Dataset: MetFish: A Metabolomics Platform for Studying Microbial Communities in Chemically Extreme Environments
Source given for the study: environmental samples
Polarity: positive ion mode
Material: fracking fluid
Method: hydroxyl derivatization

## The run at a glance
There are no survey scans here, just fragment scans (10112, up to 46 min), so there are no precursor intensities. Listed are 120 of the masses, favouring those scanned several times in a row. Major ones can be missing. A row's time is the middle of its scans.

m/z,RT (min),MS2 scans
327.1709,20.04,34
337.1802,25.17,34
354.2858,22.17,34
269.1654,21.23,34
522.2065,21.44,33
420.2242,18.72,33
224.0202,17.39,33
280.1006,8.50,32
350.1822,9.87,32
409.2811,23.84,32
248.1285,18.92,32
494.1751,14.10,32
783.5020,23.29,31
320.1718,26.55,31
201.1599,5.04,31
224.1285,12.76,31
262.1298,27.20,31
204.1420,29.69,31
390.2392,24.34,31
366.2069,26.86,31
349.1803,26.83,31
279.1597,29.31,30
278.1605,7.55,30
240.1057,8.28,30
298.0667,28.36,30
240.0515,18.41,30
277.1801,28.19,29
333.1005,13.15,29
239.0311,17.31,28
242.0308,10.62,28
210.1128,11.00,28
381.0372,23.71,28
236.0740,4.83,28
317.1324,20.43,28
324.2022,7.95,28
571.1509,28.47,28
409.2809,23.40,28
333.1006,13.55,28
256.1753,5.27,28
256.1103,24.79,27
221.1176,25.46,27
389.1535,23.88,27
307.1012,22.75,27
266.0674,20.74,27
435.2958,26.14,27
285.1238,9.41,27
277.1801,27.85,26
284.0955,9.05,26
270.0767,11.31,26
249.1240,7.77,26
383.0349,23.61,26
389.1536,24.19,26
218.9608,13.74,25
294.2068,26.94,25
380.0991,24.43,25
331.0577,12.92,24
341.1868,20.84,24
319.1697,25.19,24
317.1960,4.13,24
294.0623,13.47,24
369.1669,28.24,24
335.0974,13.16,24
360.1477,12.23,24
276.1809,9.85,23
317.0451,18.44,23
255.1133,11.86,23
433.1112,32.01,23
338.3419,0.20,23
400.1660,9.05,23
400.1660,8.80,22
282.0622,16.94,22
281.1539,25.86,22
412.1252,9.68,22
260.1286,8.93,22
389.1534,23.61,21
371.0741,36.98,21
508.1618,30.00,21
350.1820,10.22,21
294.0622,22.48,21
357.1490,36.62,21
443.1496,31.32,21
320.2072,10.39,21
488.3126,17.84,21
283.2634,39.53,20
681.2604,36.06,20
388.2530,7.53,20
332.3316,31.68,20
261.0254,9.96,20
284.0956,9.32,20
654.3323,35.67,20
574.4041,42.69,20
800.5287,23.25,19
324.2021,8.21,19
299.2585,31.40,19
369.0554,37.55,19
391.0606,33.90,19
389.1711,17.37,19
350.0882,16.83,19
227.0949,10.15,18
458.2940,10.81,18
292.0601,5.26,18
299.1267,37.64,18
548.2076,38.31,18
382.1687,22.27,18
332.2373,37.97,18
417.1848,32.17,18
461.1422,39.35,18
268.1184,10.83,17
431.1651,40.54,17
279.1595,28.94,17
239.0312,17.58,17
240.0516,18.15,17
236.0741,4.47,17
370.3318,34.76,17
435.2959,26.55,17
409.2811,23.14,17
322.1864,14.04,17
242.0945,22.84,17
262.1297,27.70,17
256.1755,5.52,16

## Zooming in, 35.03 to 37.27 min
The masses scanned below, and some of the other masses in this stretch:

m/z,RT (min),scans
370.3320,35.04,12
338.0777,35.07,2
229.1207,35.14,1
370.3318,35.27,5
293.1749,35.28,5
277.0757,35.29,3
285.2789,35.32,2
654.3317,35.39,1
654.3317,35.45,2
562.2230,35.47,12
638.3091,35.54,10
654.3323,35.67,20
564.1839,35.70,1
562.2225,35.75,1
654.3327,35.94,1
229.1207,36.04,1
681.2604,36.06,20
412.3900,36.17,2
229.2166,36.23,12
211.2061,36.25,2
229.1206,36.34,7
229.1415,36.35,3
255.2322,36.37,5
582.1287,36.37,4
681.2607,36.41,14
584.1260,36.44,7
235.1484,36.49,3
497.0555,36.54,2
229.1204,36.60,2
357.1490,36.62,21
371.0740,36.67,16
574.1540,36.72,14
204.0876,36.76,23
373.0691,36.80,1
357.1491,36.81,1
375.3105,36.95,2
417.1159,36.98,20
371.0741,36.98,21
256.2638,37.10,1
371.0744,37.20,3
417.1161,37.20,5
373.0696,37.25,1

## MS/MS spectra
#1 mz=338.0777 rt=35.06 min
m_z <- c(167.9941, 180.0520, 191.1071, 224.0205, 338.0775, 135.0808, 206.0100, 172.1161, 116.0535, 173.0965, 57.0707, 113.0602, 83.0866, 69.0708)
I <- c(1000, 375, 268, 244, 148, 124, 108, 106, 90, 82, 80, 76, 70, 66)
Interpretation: Small ions: 113.0602 C6H9O2+, 69.0708 C5H9+, 57.0707 C4H9+.

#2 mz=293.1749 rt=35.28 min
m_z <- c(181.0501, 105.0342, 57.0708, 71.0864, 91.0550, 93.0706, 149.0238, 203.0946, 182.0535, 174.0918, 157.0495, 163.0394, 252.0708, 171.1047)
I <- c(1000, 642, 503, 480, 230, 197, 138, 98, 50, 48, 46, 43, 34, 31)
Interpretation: [M+H]+ of C17H24O4; a weak lead is 4-O-(2-ethylhexyl) 1-O-methyl benzene-1,4-dicarboxylate, CCCCC(CC)COC(=O)c1ccc(C(=O)OC)cc1 or something close to it. Estimated probability 0.51. Likely class: Benzene and substituted derivatives.
Ranked candidates for C17H24O4 [M+H]+: 4-O-(2-ethylhexyl) 1-O-methyl benzene-1,4-dicarboxylate, CCCCC(CC)COC(=O)c1ccc(C(=O)OC)cc1: 25%; 1-O-methyl 4-O-octyl benzene-1,4-dicarboxylate, CCCCCCCCOC(=O)c1ccc(C(=O)OC)cc1: 18%; something else: 57%

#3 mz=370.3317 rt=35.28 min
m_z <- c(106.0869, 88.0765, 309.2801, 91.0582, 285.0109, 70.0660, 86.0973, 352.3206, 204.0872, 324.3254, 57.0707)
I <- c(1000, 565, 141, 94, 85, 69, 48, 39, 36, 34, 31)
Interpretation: C22H43NO3, [M+H]+: FA 18:1 amide of diethanolamine or an isomer (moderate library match). The chain is known only by its carbons and double bonds.

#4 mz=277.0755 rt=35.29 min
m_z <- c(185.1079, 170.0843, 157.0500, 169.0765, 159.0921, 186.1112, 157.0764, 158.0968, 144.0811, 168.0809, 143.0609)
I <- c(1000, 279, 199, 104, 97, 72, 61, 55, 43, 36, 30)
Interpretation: Formula only (level 4): C12H12N4O2S, [M+H]+.

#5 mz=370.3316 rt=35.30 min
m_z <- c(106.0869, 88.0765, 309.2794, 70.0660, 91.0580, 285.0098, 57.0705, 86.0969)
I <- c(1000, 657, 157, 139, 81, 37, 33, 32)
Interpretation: [M+H]+ of FA 18:1 amide of diethanolamine, C22H43NO3. Estimated probability 0.90.

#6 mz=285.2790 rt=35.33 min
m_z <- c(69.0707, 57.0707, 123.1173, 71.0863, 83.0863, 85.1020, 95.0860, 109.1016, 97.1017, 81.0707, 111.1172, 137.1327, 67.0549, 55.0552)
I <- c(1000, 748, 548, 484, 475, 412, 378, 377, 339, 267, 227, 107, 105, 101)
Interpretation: Likely formula C18H36O2 ([M+H]+, ion C18H37O2+). Estimated probability 0.95.

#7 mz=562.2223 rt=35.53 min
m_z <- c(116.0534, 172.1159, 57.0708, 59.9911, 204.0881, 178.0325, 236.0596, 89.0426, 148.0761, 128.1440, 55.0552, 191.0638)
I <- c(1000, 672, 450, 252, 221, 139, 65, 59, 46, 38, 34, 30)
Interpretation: Small ions: 57.0708 C4H9+. Ranked ion formulas (unconfirmed): C27H36N3O8S+ 0.15.

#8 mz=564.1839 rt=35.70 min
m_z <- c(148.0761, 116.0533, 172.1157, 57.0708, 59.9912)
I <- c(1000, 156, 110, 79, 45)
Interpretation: Small ions: 57.0708 C4H9+. Ranked ion formulas (unconfirmed): C26H34N3O7S2+ 0.11.

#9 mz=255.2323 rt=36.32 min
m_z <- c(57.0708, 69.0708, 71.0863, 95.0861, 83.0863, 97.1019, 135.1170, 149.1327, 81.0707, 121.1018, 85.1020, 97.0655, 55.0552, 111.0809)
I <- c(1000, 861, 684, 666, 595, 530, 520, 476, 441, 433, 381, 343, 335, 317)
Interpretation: Ion formula C16H31O2+; adduct and structure open. Estimated probability 1.00.

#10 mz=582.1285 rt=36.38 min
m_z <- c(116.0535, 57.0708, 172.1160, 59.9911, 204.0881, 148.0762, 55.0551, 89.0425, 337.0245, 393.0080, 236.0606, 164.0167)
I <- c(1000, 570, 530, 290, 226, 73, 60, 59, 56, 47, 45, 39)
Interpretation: Small ions: 57.0708 C4H9+, 55.0551 C4H7+. Ranked ion formulas (unconfirmed): C25H28NO13S+ 0.44.

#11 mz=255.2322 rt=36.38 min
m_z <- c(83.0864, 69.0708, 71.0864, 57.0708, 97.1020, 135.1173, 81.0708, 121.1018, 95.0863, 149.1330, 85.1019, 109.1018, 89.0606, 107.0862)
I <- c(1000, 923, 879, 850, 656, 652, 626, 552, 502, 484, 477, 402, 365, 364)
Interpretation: Ion formula C16H31O2+; adduct and structure open. Estimated probability 1.00.

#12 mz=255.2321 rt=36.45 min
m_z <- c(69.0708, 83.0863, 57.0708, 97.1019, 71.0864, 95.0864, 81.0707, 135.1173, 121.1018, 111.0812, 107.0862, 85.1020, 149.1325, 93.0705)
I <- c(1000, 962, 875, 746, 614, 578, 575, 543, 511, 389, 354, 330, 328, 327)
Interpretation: Ion formula C16H31O2+; adduct and structure open. Estimated probability 1.00. Likely class: Fatty Acyls.

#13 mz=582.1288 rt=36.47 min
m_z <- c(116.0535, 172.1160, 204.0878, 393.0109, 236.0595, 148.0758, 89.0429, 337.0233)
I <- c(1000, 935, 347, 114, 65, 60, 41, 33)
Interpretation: Precursor ion composition C25H28NO13S+; no structure assigned.

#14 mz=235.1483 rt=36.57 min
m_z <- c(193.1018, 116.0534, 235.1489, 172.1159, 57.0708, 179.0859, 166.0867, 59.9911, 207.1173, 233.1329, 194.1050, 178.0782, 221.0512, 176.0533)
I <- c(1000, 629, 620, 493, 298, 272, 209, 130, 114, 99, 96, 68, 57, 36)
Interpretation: Mass differences fit C2H4 to 207.1173, C3H6 to 193.1018, C4H8 to 179.0859. Small ions: 57.0708 C4H9+.

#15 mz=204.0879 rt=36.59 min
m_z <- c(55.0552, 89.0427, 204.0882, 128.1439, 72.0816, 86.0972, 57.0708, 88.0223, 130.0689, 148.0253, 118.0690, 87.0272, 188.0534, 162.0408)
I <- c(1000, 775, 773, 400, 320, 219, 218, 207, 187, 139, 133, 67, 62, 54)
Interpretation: Ion formula C9H18NS2+; adduct and structure open. Estimated probability 0.94.

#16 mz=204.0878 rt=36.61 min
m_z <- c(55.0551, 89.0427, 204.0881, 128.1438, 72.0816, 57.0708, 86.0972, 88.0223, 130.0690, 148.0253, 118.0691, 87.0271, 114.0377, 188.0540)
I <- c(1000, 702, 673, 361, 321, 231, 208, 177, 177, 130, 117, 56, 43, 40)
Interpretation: Ion formula C9H18NS2+; adduct and structure open. Estimated probability 0.94.

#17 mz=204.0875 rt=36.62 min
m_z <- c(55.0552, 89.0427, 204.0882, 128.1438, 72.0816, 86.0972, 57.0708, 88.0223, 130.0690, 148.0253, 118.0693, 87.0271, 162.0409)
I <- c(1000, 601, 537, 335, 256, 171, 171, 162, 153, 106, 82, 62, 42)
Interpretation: Ion formula C9H18NS2+; adduct and structure open. Estimated probability 0.94.

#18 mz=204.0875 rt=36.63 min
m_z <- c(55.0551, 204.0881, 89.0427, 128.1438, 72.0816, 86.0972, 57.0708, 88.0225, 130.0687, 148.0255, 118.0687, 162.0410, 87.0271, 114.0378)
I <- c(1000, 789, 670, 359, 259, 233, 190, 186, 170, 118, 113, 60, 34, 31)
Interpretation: Ion formula C9H18NS2+; adduct and structure open. Estimated probability 0.94.

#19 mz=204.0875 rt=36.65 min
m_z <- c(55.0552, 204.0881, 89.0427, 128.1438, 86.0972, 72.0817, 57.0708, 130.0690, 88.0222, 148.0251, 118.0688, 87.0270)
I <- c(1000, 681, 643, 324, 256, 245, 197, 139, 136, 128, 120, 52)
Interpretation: Ion formula C9H18NS2+; adduct and structure open. Estimated probability 0.94.

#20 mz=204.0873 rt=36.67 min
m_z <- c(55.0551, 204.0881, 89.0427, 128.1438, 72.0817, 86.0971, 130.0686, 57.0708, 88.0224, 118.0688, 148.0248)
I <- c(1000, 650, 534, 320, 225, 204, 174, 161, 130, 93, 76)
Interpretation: Ion formula C9H18NS2+; adduct and structure open. Estimated probability 0.94.

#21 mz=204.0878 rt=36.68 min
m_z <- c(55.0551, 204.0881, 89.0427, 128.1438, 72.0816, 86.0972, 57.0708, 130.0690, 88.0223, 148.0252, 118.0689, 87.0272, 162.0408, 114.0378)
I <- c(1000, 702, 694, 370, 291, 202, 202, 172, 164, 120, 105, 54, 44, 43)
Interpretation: Ion formula C9H18NS2+; adduct and structure open. Estimated probability 0.94.

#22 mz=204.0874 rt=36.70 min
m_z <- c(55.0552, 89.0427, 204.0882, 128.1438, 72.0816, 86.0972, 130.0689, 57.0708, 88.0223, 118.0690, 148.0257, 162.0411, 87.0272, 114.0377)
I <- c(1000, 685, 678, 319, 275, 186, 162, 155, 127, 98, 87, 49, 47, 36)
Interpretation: Ion formula C9H18NS2+; adduct and structure open. Estimated probability 0.94.

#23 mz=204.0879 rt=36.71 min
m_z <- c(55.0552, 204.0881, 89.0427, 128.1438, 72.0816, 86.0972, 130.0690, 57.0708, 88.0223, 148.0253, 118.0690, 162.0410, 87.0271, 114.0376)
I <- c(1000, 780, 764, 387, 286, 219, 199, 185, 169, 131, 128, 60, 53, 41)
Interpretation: Ion formula C9H18NS2+; adduct and structure open. Estimated probability 0.94.

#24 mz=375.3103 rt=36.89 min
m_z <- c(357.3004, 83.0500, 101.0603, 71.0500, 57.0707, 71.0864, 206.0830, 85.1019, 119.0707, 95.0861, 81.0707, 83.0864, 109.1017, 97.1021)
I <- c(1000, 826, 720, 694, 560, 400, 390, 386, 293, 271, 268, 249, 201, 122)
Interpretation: Mass differences fit H2O to 357.3004. Likely formula C21H42O5 ([M+H]+, ion C21H43O5+). Estimated probability 0.96.
Ranked candidates for C21H42O5 [M+H]+: [3-hydroxy-2,2-bis(hydroxymethyl)propyl] hexadecanoate, CCCCCCCCCCCCCCCC(=O)OCC(CO)(CO)CO: 35%; something else: 65%

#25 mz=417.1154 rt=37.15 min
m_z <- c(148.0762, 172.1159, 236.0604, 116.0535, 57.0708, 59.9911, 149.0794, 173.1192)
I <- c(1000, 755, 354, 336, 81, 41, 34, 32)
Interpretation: Small ions: 57.0708 C4H9+. Ranked ion formulas (unconfirmed): C17H25N2O6S2+ 0.56; C20H22ClN4O2S+ 0.26. If right, neutral C17H24N2O6S2, [M+H]+.

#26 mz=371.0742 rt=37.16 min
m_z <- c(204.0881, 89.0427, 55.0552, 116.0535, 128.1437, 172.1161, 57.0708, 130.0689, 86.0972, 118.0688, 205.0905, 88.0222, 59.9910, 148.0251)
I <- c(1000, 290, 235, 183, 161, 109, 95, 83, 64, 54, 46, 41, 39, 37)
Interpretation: Small ions: 128.1437 C8H18N+, 86.0972 C5H12N+, 57.0708 C4H9+, 55.0552 C4H7+. Ranked ion formulas (unconfirmed): C15H19N2O5S2+ 0.29.

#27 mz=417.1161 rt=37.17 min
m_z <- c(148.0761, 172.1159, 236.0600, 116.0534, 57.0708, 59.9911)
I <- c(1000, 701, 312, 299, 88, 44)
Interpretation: Small ions: 57.0708 C4H9+. Ranked ion formulas (unconfirmed): C17H25N2O6S2+ 0.14.

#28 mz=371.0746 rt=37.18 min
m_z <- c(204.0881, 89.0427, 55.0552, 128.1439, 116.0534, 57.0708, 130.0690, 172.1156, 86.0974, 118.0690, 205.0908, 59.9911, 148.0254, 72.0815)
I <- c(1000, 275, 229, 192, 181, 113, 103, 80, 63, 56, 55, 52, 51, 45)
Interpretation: Small ions: 128.1439 C8H18N+, 86.0974 C5H12N+, 57.0708 C4H9+, 55.0552 C4H7+. Ranked ion formulas (unconfirmed): C15H19N2O5S2+ 0.09.

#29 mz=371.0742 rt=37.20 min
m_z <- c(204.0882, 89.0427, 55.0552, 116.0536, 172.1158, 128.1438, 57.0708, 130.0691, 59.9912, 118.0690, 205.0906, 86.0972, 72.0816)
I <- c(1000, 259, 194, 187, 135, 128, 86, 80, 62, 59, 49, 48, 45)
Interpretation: Small ions: 128.1438 C8H18N+, 57.0708 C4H9+, 55.0552 C4H7+. Ranked ion formulas (unconfirmed): C15H19N2O5S2+ 0.27.

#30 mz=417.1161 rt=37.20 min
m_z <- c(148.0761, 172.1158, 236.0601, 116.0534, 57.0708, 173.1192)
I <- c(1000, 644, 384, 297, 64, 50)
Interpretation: Small ions: 57.0708 C4H9+. Ranked ion formulas (unconfirmed): C17H25N2O6S2+ 0.10.

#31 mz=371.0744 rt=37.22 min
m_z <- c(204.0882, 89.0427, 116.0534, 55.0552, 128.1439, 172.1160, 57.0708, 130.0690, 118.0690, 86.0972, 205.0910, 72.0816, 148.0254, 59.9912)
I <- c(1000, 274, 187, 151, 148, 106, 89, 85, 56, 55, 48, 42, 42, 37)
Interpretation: Small ions: 128.1439 C8H18N+, 86.0972 C5H12N+, 57.0708 C4H9+, 55.0552 C4H7+.

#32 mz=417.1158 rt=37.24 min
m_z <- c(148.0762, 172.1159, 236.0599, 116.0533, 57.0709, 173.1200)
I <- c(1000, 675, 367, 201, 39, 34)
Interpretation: Ranked ion formulas (unconfirmed): C17H25N2O6S2+ 0.12.

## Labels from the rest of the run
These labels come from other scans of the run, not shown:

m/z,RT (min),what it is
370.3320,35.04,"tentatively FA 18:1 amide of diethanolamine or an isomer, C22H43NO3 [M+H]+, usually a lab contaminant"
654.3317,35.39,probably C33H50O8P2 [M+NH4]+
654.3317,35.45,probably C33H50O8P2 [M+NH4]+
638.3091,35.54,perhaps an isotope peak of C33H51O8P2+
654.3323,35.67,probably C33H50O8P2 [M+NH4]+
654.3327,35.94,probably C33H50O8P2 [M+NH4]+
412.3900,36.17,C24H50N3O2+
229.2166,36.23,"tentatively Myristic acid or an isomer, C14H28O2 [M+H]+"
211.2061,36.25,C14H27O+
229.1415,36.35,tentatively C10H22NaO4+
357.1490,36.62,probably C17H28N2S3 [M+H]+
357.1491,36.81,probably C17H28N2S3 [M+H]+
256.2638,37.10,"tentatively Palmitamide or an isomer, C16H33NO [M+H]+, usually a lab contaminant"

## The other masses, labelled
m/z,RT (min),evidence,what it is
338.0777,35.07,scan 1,unlabelled
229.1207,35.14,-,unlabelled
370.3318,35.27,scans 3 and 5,"FA 18:1 amide of diethanolamine, C22H43NO3 [M+H]+, usually a lab contaminant"
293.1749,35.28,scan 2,"tentatively 4-O-(2-ethylhexyl) 1-O-methyl benzene-1,4-dicarboxylate or an isomer, C17H24O4 [M+H]+"
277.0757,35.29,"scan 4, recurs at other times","probably C12H12N4O2S [M+H]+ (perhaps background, or a peak's tail)"
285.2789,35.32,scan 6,probably C18H36O2 [M+H]+
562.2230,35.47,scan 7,unlabelled
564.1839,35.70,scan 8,unlabelled
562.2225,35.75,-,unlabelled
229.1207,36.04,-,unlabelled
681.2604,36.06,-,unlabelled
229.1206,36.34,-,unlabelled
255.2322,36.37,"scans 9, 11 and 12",C16H31O2+
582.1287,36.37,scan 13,C25H28NO13S+
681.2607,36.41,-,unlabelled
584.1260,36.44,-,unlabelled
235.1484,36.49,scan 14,unlabelled
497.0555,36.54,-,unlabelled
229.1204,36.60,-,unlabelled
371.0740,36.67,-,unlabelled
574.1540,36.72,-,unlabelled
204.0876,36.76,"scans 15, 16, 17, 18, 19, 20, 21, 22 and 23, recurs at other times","C9H18NS2+ (perhaps background, or a peak's tail)"
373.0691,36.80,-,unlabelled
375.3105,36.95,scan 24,probably C21H42O5 [M+H]+
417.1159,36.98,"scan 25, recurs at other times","unlabelled (perhaps background, or a peak's tail)"
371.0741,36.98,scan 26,unlabelled
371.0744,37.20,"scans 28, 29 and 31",unlabelled
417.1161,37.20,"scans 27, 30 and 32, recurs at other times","unlabelled (perhaps background, or a peak's tail)"
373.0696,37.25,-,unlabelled